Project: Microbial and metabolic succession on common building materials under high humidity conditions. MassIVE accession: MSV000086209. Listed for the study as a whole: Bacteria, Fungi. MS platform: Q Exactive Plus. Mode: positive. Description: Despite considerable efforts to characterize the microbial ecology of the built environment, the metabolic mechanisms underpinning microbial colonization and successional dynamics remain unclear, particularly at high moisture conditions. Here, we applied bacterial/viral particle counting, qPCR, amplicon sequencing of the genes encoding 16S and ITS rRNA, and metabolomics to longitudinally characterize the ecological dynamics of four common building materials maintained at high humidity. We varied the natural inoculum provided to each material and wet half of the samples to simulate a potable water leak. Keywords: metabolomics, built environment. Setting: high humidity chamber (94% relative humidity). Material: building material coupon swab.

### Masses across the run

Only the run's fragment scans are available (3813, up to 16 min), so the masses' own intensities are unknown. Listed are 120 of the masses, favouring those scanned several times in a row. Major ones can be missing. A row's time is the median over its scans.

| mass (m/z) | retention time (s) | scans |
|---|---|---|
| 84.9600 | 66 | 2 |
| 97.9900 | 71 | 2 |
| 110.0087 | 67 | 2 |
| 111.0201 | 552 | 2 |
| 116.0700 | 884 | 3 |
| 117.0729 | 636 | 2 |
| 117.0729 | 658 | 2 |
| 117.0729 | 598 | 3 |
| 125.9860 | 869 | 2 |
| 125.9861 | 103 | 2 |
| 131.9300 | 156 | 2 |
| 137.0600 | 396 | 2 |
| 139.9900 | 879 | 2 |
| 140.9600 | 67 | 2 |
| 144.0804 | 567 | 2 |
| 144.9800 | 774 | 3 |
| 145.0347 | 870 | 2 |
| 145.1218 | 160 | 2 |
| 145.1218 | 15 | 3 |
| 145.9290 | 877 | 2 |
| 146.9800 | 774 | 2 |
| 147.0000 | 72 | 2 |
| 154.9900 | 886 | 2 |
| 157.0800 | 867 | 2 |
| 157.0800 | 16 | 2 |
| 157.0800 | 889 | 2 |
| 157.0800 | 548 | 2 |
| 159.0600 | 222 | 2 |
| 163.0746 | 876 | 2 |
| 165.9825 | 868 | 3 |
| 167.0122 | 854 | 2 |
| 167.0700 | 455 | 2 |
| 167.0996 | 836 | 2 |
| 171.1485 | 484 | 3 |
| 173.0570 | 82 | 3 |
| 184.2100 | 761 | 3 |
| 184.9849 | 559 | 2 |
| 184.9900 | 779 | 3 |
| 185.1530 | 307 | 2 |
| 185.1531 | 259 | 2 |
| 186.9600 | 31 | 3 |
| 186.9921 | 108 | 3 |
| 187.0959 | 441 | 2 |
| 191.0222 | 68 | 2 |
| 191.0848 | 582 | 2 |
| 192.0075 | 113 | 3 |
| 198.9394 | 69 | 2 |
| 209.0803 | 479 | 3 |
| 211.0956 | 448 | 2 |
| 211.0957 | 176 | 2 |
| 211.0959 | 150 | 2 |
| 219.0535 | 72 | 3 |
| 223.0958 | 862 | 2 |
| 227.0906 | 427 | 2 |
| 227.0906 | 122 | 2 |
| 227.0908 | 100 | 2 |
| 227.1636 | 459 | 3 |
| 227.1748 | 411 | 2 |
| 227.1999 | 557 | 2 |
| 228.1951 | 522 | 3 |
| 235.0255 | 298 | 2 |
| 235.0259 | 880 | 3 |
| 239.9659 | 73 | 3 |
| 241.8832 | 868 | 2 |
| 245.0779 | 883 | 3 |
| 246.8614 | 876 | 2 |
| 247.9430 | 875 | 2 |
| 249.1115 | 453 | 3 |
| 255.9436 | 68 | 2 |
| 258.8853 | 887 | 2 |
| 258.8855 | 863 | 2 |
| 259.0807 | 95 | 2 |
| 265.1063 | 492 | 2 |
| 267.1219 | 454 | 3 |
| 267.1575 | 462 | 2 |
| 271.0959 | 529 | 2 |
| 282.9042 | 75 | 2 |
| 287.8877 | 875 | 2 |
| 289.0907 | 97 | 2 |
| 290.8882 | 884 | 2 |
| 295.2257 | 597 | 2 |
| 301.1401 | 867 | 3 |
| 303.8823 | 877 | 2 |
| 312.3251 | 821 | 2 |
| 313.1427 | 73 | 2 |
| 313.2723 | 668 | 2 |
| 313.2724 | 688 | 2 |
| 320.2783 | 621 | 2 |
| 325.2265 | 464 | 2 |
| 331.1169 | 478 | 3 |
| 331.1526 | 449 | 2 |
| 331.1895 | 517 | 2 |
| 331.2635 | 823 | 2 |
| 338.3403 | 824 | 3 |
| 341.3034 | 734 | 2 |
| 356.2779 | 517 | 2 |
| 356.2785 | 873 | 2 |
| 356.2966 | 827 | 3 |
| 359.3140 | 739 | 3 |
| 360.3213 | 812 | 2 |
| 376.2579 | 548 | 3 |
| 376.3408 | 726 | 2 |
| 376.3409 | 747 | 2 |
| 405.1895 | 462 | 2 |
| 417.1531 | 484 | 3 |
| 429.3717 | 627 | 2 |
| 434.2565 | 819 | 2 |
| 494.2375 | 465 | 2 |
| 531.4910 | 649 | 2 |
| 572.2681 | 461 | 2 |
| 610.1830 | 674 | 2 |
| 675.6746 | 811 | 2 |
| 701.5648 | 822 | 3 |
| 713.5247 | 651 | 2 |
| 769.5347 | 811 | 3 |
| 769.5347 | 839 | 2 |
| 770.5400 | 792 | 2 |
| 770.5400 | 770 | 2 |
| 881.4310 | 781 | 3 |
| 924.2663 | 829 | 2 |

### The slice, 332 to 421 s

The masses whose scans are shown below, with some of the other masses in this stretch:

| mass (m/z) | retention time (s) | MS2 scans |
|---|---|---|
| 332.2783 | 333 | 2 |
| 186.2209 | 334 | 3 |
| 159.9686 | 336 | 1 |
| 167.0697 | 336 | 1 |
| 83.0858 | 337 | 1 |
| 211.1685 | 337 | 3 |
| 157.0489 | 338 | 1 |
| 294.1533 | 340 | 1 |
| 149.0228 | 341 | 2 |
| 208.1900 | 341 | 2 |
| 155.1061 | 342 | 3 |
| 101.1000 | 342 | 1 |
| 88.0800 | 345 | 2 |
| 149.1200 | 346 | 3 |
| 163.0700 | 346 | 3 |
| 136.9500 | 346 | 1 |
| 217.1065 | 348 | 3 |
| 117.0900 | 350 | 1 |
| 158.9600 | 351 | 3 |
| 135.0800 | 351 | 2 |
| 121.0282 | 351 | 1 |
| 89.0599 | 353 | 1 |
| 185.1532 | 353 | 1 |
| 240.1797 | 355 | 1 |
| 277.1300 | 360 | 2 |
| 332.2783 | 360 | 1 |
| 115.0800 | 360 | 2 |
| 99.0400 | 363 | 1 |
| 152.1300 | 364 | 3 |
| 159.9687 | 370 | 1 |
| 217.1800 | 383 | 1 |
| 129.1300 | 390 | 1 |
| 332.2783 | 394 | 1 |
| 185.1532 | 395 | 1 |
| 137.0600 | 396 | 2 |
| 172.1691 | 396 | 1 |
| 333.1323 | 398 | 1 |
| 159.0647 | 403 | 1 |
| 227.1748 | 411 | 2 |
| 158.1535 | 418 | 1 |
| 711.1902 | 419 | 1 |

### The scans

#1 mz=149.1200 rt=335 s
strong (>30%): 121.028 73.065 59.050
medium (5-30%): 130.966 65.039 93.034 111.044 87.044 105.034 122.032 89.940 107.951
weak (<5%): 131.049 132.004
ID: Not annotated.

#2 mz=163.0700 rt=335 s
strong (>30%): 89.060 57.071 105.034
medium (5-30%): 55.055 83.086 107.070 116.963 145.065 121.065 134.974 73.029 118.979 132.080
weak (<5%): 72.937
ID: Fragments with one fitting formula: 107.070 C4H11O3+, 89.060 C4H9O2+, 73.029 C3H5O2+. Often a marker: 89.060 (polyethylene glycol unit); isomers are possible.

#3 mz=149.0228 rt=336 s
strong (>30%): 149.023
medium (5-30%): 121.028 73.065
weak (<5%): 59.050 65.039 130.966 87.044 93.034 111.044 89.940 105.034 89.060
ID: Composition C8H5O3+; not identified further.

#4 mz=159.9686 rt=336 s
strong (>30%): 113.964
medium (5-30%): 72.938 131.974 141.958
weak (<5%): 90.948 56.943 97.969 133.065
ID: Likely inorganic or metal-containing ion.

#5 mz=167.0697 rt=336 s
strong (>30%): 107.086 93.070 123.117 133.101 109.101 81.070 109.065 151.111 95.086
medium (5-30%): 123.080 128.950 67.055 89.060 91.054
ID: Composition C9H11O3+; not identified further.
Peak formulas, by exact mass: m/z 67.055 C5H7+ loss of C4H4O3; m/z 81.070 C6H9+ loss of C3H2O3; m/z 91.054 C7H7+ loss of C2H4O3; m/z 93.070 C7H9+ loss of C2H2O3; m/z 95.086 C7H11+ loss of C2O3; m/z 109.065 C7H9O+ loss of C2H2O2; m/z 123.080 C8H11O+ loss of CO2

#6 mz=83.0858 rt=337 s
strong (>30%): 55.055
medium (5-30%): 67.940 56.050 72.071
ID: Composition C6H11+; not identified further. A better scan would help confirm this.
Peak formulas, by exact mass: m/z 55.055 C4H7+ loss of C2H4

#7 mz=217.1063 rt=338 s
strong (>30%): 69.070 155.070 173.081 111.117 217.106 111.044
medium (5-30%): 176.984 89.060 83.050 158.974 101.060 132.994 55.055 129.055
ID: Ion C10H17O5+, likely [M+H]+ of C10H16O5; structure open.
Peak formulas, by exact mass: m/z 55.055 C4H7+ loss of C6H10O5; m/z 69.070 C5H9+ loss of C5H8O5; m/z 83.050 C5H7O+ loss of C5H10O4; m/z 89.060 C4H9O2+ loss of C6H8O3; m/z 101.060 C5H9O2+ loss of C5H8O3; m/z 111.044 C6H7O2+ loss of C4H10O3; m/z 111.117 C8H15+ loss of C2H2O5; m/z 129.055 C6H9O3+ loss of C4H8O2; m/z 155.070 C8H11O3+ loss of C2H6O2; m/z 173.081 C8H13O4+ loss of C2H4O; m/z 217.106 C10H17O5+ precursor

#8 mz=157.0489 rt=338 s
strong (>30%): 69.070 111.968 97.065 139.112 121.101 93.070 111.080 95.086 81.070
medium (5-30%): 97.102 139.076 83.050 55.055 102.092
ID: Best ion formula, uncertain: C7H9O4+. Another ion of the same compound would help confirm this. Some main peaks are unassigned, so the spectrum may be mixed.

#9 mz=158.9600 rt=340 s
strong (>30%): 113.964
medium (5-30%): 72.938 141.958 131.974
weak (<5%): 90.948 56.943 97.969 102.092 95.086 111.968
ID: Likely inorganic or metal-containing ion.

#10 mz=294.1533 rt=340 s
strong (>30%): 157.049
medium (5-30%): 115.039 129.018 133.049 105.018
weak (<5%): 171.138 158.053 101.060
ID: Likely Triethyl citrate, CCOC(=O)CC(O)(CC(=O)OCC)C(=O)OCC (C12H20O7, [M+NH4]+).
Peak formulas, by exact mass: m/z 105.018 C3H5O4+ loss of C9H19NO3; m/z 115.039 C5H7O3+ loss of C7H17NO4; m/z 129.018 C5H5O4+; m/z 133.049 C5H9O4+ loss of C7H15NO3; m/z 157.049 C7H9O4+
Structure candidates for C12H20O7 [M+NH4]+, most likely first: Triethyl citrate, CCOC(=O)CC(O)(CC(=O)OCC)C(=O)OCC: 87%; something else: 13%

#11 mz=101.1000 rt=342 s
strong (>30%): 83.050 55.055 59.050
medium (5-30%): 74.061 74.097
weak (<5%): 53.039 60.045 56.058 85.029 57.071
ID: No annotation.

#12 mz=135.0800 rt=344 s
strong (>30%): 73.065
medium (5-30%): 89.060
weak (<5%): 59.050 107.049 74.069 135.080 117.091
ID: Composition C9H11O+; not identified further.

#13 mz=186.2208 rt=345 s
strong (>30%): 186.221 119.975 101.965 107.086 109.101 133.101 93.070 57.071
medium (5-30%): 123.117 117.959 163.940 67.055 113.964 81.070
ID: Best ion formula, uncertain: C12H28N+. Some main peaks are unassigned, so the spectrum may be mixed.

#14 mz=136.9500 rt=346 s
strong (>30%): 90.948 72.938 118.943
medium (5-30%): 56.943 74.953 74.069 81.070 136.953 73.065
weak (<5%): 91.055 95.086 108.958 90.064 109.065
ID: Likely inorganic or metal-containing ion.

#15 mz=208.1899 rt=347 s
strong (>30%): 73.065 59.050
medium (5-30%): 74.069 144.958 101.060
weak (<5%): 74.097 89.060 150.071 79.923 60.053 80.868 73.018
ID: Ion C10H26NO3+, likely [M+NH4]+ of C10H22O3; structure open.
Peak formulas, by exact mass: m/z 59.050 C3H7O+; m/z 73.065 C4H9O+; m/z 101.060 C5H9O2+

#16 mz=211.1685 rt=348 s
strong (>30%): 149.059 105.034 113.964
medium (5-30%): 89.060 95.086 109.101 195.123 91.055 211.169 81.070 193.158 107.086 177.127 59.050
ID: Ion C13H23O2+, likely [M+H]+ of C13H22O2; structure open.

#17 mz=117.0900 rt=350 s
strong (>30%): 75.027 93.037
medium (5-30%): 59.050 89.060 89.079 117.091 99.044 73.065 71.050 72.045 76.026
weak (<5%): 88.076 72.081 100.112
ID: Ion C6H13O2+, likely [M+H]+ of C6H12O2; structure open. Some main peaks are unassigned, so the spectrum may be mixed.

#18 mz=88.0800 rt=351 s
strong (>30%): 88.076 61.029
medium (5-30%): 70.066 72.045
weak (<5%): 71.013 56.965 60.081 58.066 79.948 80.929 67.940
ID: Unassigned.

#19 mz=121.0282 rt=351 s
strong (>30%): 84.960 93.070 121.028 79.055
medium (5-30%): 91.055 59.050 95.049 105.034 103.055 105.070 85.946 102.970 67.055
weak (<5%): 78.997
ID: Best ion formula, uncertain: C7H5O2+. A better scan would help confirm this. Some main peaks are unassigned, so the spectrum may be mixed.

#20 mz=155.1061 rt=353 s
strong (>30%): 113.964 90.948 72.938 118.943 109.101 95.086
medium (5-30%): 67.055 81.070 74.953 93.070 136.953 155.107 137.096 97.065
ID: Ion C9H15O2+, likely [M+H]+ of C9H14O2; structure open. Some main peaks are unassigned, so the spectrum may be mixed.

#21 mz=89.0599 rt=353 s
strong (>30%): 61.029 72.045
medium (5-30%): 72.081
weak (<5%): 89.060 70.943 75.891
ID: Tentatively Ethyl acetate, CCOC(C)=O (C4H8O2, [M+H]+). A better scan would help confirm this.
Peak formulas, by exact mass: m/z 61.029 C2H5O2+ loss of C2H4; m/z 89.060 C4H9O2+ precursor
Structure candidates for C4H8O2 [M+H]+, most likely first: Ethyl acetate, CCOC(C)=O: 66%; something else: 34%

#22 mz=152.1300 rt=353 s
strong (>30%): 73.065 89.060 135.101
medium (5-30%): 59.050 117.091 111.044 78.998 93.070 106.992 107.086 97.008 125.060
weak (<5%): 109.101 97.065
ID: Fragments with one fitting formula: 135.101 C6H15O3+, 107.086 C8H11+, 93.070 C7H9+.

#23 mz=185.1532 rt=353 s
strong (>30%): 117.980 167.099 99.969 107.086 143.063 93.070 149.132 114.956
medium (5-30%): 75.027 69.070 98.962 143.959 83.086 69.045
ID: Ion C11H21O2+, likely [M+H]+ of C11H20O2; structure open. Some main peaks are unassigned, so the spectrum may be mixed.

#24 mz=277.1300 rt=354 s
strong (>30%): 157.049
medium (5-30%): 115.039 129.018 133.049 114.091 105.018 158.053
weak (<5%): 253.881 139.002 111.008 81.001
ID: Fragments with one fitting formula: 115.039 C5H7O3+, 105.018 C3H5O4+.

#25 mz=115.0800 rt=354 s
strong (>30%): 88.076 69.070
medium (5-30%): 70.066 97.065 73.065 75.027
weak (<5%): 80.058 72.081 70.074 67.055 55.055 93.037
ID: Unassigned.

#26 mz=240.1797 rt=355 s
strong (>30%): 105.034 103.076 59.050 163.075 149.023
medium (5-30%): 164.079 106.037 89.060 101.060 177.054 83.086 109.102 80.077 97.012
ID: Composition C10H26NO5+; not identified further.

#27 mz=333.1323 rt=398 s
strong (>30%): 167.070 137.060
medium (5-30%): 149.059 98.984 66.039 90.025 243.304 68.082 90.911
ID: Composition C18H21O6+; not identified further.
Peak formulas, by exact mass: m/z 137.060 C8H9O2+ loss of C10H12O4; m/z 149.059 C9H9O2+ loss of C9H12O4; m/z 167.070 C9H11O3+ loss of C9H10O3

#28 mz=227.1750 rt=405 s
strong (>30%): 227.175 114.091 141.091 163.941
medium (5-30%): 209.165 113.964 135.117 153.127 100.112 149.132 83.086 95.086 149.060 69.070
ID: Composition C12H23N2O2+; not identified further.
Peak formulas, by exact mass: m/z 69.070 C5H9+ loss of C7H14N2O2; m/z 83.086 C6H11+ loss of C6H12N2O2; m/z 95.086 C7H11+ loss of C5H12N2O2; m/z 100.112 C6H14N+ loss of C6H9NO2; m/z 114.091 C6H12NO+ loss of C6H11NO; m/z 135.117 C10H15+ loss of C2H8N2O2; m/z 141.091 C8H13O2+ loss of C4H10N2; m/z 149.132 C11H17+ loss of CH6N2O2; m/z 153.127 C10H17O+ loss of C2H6N2O; m/z 209.165 C12H21N2O+ loss of H2O; m/z 227.175 C12H23N2O2+ precursor

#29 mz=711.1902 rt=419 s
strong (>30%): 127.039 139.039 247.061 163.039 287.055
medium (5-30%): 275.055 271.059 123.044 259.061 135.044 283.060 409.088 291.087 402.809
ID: Ion C35H35O16+, likely [M+H]+ of C35H34O16; structure open.
Peak formulas, by exact mass: m/z 123.044 C7H7O2+; m/z 127.039 C6H7O3+; m/z 135.044 C8H7O2+; m/z 139.039 C7H7O3+; m/z 163.039 C9H7O3+; m/z 247.061 C13H11O5+; m/z 259.061 C14H11O5+; m/z 271.059 C15H11O5+; m/z 275.055 C14H11O6+; m/z 283.060 C16H11O5+; m/z 287.055 C15H11O6+; m/z 291.087 C15H15O6+
Structure candidates for C35H34O16 [M+H]+, most likely first: Oc1cc(O)c2c(c1)OC(c1ccc(O)c(O)c1)C(OC1OCC(O)C(O)C1O)C2c1c(O)cc(O)c2c1OC(c1ccc(O)c(O)c1)C(O)C2 (in silico): 16%; Oc1cc(O)c2c(c1)OC(c1ccc(O)c(O)c1)C(O)C2c1c(OC2OCC(O)C(O)C2O)cc(O)c2c1OC(c1ccc(O)c(O)c1)C(O)C2: 6%; something else: 78%

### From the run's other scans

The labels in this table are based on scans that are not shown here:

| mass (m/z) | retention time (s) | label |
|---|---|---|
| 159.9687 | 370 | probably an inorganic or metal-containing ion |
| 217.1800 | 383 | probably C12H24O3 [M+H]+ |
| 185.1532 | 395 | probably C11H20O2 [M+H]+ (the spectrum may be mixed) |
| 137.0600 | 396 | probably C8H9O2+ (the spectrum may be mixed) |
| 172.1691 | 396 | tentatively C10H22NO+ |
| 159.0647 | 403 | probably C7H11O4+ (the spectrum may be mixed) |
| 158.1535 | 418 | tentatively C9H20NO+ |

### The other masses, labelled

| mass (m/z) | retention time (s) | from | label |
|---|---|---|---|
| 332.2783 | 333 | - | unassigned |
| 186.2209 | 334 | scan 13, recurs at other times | tentatively C12H28N+ (the spectrum may be mixed) (perhaps background, or a peak's tail) |
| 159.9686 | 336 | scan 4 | probably an inorganic or metal-containing ion |
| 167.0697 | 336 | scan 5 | C9H11O3+ |
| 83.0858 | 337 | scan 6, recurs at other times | probably C6H11+ (perhaps background, or a peak's tail) |
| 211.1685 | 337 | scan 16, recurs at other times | probably C13H22O2 [M+H]+ (perhaps background, or a peak's tail) |
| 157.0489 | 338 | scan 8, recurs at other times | tentatively C7H9O4+ (the spectrum may be mixed) (perhaps background, or a peak's tail) |
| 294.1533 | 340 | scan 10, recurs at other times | likely Triethyl citrate, C12H20O7 [M+NH4]+, usually a lab contaminant (perhaps background, or a peak's tail) |
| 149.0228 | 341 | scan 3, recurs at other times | probably C8H5O3+ (perhaps background, or a peak's tail) |
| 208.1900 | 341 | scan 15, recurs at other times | probably C10H22O3 [M+NH4]+ (perhaps background, or a peak's tail) |
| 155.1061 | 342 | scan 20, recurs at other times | probably C9H14O2 [M+H]+ (the spectrum may be mixed) (perhaps background, or a peak's tail) |
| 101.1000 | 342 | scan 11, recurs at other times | unassigned (perhaps background, or a peak's tail) |
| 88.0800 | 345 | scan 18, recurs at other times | unassigned (perhaps background, or a peak's tail) |
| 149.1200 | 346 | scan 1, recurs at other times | unassigned (perhaps background, or a peak's tail) |
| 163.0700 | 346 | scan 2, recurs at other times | unassigned (perhaps background, or a peak's tail) |
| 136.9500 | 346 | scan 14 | probably an inorganic or metal-containing ion |
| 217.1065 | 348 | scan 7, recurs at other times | probably C10H16O5 [M+H]+ (perhaps background, or a peak's tail) |
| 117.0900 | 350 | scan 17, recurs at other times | probably C6H12O2 [M+H]+ (the spectrum may be mixed) (perhaps background, or a peak's tail) |
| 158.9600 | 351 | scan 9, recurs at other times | probably an inorganic or metal-containing ion (perhaps background, or a peak's tail) |
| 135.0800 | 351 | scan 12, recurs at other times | probably C9H11O+ (perhaps background, or a peak's tail) |
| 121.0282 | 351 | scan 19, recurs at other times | tentatively C7H5O2+ (the spectrum may be mixed) (perhaps background, or a peak's tail) |
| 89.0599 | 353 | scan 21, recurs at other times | tentatively Ethyl acetate, C4H8O2 [M+H]+, usually a lab contaminant (perhaps background, or a peak's tail) |
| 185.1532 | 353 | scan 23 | probably C11H20O2 [M+H]+ (the spectrum may be mixed) |
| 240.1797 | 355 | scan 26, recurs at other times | probably C10H26NO5+ (perhaps background, or a peak's tail) |
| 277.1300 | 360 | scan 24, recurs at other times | unassigned (perhaps background, or a peak's tail) |
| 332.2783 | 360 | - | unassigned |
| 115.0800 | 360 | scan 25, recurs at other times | unassigned (perhaps background, or a peak's tail) |
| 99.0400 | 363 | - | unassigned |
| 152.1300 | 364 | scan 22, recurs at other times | unassigned (perhaps background, or a peak's tail) |
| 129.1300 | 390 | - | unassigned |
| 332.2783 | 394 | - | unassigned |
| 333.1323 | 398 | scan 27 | C18H21O6+ |
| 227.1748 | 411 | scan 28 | C12H23N2O2+ |
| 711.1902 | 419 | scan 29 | probably C35H34O16 [M+H]+ |